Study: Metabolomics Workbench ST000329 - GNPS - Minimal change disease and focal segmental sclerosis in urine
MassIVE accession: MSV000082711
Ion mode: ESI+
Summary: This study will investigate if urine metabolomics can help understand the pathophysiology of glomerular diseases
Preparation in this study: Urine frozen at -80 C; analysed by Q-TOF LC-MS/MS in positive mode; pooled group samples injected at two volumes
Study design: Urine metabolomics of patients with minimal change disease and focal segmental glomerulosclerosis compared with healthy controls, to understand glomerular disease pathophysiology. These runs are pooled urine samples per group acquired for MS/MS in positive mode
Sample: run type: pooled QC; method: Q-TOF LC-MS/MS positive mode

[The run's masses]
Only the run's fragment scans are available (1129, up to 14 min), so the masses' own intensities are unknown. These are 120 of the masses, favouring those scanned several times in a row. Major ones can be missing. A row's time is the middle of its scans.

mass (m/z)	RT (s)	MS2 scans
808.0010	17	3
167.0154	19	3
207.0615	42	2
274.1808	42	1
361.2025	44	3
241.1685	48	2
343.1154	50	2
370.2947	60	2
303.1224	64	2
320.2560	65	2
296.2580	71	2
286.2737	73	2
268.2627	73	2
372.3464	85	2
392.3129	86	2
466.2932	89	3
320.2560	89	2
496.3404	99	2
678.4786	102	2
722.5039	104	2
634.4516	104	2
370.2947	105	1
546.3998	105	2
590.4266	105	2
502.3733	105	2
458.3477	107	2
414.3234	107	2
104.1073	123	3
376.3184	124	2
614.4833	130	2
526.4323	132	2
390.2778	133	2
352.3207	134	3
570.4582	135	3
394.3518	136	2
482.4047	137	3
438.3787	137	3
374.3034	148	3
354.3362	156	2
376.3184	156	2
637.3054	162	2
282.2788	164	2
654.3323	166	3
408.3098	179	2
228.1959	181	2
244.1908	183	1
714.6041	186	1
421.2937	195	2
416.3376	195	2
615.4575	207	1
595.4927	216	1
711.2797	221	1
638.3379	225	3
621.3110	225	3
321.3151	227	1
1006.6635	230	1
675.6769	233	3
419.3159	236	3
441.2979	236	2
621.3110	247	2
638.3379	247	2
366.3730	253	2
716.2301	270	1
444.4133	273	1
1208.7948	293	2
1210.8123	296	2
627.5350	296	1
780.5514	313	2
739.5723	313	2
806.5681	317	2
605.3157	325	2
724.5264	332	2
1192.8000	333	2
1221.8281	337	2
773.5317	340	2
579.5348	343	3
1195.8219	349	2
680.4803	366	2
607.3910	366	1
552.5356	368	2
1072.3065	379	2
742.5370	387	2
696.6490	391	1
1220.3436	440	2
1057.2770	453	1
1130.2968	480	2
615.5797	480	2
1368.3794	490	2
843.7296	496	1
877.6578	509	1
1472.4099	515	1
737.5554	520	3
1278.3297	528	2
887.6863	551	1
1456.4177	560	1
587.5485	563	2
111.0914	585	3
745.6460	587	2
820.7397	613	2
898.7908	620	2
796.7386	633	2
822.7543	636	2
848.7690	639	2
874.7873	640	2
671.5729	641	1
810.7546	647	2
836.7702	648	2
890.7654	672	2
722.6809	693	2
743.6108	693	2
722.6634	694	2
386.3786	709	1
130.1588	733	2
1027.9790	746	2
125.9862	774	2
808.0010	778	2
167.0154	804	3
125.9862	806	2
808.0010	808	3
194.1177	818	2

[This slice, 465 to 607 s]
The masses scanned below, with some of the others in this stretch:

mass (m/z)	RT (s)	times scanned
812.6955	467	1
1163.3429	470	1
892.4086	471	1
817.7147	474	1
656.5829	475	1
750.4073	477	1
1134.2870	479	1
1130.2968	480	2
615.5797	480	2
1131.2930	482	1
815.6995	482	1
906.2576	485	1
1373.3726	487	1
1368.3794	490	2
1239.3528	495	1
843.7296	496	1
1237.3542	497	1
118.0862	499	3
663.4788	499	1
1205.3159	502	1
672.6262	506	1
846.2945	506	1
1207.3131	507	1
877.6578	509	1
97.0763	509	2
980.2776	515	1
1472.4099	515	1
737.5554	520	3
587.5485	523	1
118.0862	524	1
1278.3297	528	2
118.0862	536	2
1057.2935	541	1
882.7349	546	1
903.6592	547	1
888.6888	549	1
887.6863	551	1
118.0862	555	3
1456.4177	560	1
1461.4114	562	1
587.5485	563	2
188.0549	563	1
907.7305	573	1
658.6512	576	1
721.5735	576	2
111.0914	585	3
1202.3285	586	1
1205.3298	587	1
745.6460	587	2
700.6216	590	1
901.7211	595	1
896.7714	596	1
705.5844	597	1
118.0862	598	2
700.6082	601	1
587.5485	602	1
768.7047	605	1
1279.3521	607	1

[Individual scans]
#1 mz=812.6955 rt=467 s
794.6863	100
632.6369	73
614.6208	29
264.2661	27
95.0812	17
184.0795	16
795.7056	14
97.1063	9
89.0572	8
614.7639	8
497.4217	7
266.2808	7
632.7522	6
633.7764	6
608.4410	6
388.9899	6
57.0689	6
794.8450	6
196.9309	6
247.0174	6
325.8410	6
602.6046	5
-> Likely the lipid HexCer 42:1;O2 (C48H93NO8, [M+H]+). Confidence 0.79.
Peaks:
  57.0689: C4H9+
  264.2661: C18H34N+
  614.6208: C42H80NO+
  794.6863: C48H92NO7+ loss of H2O

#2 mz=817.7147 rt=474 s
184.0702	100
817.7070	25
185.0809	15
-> Best ion formula, uncertain: C47H98N2O6P+.

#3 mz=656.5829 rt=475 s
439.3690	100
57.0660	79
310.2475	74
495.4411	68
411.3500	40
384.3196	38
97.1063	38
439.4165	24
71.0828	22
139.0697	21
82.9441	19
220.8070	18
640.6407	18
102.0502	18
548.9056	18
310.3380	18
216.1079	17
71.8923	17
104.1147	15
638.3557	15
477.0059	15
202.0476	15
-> Ion formula C39H78NO6+; adduct and structure open. Much of the strong signal is not assigned to this ion.

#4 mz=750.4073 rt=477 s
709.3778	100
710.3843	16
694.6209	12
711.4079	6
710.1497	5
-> Tentative formulas, best first: C39H60NO13+ 0.27.

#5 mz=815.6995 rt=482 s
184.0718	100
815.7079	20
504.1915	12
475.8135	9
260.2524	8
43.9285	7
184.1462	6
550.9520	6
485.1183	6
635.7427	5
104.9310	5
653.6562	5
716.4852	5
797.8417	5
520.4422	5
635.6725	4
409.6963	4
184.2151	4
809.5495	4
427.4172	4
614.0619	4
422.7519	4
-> Level 3: SM 42:1;O2 | C47H95N2O6P | [M+H]+.
Peaks:
  184.0718: C5H15NO4P+

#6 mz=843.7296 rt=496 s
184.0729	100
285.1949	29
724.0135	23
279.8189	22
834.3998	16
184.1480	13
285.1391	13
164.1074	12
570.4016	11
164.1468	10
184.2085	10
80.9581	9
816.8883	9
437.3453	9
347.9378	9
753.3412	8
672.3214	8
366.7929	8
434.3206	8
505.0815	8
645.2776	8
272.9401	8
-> sphingomyelin; SM 44:1;O2; C49H99N2O6P; [M+H]+. Only the total of carbons and double bonds is known.
Peaks:
  184.0729: C5H15NO4P+
  285.1949: C18H25N2O+

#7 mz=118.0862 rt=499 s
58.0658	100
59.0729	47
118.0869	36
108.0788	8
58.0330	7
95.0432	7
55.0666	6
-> Ion formula C5H12NO2+; adduct and structure open. Confidence 1.00. Likely class: Carboxylic acids and derivatives.
Peaks:
  58.0658: C3H8N+ loss of C2H4O2
  118.0869: C5H12NO2+ precursor

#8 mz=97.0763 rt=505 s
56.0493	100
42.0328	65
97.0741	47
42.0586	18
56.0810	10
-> Ion formula C5H9N2+; adduct and structure open. Confidence 0.99.
Peaks:
  42.0328: C2H4N+ loss of C3H5N
  56.0493: C3H6N+ loss of C2H3N

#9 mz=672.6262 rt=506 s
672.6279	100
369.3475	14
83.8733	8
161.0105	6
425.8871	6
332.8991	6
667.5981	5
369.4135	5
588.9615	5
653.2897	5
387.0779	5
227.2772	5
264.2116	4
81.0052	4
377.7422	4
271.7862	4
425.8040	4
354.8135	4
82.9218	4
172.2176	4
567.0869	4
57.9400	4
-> Best ion formula, uncertain: C42H83NNaO3+. This ion alone may not settle the call.

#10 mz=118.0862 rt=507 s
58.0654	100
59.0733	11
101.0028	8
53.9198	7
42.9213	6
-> Ion formula C5H12NO2+; adduct and structure open. Confidence 1.00.
Peaks:
  58.0654: C3H8N+ loss of C2H4O2

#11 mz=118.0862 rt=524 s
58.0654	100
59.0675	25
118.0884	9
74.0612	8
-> Ion formula C5H12NO2+; adduct and structure open. Confidence 0.99.
Peaks:
  58.0654: C3H8N+ loss of C2H4O2

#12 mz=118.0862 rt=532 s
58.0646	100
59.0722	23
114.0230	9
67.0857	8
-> Ion formula C5H12NO2+; adduct and structure open. Confidence 1.00.
Peaks:
  58.0646: C3H8N+ loss of C2H4O2

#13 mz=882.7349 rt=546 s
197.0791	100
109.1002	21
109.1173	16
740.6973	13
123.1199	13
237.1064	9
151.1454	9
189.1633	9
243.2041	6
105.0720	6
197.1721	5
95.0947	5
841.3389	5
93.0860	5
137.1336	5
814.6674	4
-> Likely formula C59H92O4 ([M+NH4]+, ion C59H96NO4+). Confidence 0.96.
Peaks:
  109.1002: C8H13+
  189.1633: C14H21+
  197.0791: C10H13O4+
  814.6674: C54H88NO4+ loss of C5H8
Candidates for C59H92O4 [M+NH4]+, with the chance of each:
  Ubiquinol, COc1c(O)c(C)c(CC=C(C)CCC=C(C)CCC=C(C)CCC=C(C)CCC=C(C)CCC=C(C)CCC=C(C)CCC=C(C)CCC=C(C)CCC=C(C)C)c(O)c1OC: 49%
  none of these: 51%

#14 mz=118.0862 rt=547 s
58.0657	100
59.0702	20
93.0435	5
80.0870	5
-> Ion formula C5H12NO2+; adduct and structure open. Confidence 1.00.
Peaks:
  58.0657: C3H8N+ loss of C2H4O2

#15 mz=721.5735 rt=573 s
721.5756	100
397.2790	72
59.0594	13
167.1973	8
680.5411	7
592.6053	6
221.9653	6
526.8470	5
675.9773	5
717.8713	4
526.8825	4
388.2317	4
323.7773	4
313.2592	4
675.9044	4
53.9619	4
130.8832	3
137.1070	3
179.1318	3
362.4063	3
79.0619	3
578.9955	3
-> Tentative formulas, best first: C42H77N2O7+ 0.10. Low-mass fragments fit 59.0594 C2H7N2+.

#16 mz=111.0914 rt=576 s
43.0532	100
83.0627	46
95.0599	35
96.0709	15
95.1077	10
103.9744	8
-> Ion formula C6H11N2+; adduct and structure open. Confidence 0.97.
Peaks:
  43.0532: C3H7+ loss of C3H4N2
  95.0599: C5H7N2+ loss of CH4

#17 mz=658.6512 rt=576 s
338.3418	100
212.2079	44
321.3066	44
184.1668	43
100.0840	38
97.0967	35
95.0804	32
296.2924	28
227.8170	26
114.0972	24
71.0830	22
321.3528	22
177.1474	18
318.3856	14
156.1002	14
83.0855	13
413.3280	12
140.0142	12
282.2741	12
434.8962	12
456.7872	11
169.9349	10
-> Best ion formula, uncertain: C44H84NO2+. Much of the strong signal is not assigned to this ion.

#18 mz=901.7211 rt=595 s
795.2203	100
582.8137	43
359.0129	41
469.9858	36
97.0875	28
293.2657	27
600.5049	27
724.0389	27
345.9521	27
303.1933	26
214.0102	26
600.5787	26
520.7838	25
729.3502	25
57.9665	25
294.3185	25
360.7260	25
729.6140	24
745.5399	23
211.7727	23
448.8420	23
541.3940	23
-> Best ion formula, uncertain: C57H98NaO6+. This ion alone may not settle the call.

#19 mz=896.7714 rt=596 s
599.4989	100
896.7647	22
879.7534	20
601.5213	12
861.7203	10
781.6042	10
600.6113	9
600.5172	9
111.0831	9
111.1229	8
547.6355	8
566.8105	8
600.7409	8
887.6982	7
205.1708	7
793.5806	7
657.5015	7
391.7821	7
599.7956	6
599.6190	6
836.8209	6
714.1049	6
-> [M+NH4]+ of TG 54:6, C57H98O6 (rule-based lipid annotation). Sum composition; the individual chains are not resolved.
Peaks:
  599.4989: C39H67O4+
  600.5172: C35H70NO6+
  896.7647: C57H102NO6+ precursor

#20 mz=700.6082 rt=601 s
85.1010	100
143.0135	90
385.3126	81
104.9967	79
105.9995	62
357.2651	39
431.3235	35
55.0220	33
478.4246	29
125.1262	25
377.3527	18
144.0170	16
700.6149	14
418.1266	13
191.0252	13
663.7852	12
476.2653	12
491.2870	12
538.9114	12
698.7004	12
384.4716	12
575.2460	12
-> Low-mass fragments fit 85.1010 C6H13+.

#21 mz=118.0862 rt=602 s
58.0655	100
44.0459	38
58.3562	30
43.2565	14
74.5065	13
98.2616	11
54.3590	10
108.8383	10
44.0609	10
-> Ion formula C5H12NO2+; adduct and structure open. Much of the strong signal is not assigned to this ion.

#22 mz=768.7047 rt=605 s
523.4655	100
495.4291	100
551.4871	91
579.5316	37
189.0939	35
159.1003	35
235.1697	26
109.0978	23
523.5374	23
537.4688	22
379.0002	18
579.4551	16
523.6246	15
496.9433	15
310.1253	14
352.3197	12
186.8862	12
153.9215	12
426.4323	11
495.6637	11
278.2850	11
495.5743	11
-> Best ion formula, uncertain: C47H94NO6+.

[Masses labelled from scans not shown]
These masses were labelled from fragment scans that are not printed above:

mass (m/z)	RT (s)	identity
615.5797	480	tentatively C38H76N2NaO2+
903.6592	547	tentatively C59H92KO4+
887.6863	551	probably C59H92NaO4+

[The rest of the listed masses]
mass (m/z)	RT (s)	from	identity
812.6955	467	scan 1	likely HexCer 42:1;O2, C48H93NO8 [M+H]+
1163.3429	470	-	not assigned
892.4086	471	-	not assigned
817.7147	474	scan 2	tentatively C47H98N2O6P+
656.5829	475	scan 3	probably C39H78NO6+ (the spectrum may be mixed)
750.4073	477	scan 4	not assigned
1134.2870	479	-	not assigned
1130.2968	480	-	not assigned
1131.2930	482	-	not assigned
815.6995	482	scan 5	SM 42:1;O2, C47H95N2O6P [M+H]+
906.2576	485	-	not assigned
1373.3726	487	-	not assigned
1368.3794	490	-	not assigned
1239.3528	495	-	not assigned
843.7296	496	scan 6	SM 44:1;O2, C49H99N2O6P [M+H]+
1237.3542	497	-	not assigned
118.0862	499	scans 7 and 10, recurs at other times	C5H12NO2+ (perhaps background, or a peak's tail)
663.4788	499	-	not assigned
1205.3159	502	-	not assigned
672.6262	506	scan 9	tentatively C42H83NNaO3+
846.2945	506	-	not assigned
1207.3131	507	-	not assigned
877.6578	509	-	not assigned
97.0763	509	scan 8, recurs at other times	C5H9N2+ (perhaps background, or a peak's tail)
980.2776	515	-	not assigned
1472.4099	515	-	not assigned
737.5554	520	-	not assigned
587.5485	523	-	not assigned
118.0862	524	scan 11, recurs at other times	C5H12NO2+ (perhaps background, or a peak's tail)
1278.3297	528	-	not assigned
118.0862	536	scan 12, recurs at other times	C5H12NO2+ (perhaps background, or a peak's tail)
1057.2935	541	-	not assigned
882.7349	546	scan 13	probably C59H92O4 [M+NH4]+
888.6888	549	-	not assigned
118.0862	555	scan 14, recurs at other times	C5H12NO2+ (perhaps background, or a peak's tail)
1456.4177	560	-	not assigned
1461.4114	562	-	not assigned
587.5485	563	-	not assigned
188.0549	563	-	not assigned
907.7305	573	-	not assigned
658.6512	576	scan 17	tentatively C44H84NO2+ (the spectrum may be mixed)
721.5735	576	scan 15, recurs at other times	not assigned (perhaps background, or a peak's tail)
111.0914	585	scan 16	C6H11N2+
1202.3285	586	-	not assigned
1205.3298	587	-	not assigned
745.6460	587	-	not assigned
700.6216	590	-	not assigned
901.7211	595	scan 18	tentatively C57H98NaO6+
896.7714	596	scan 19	TG 54:6, C57H98O6 [M+NH4]+
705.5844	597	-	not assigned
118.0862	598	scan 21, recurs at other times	probably C5H12NO2+ (the spectrum may be mixed) (perhaps background, or a peak's tail)
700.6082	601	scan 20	not assigned
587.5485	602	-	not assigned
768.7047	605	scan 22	tentatively C47H94NO6+
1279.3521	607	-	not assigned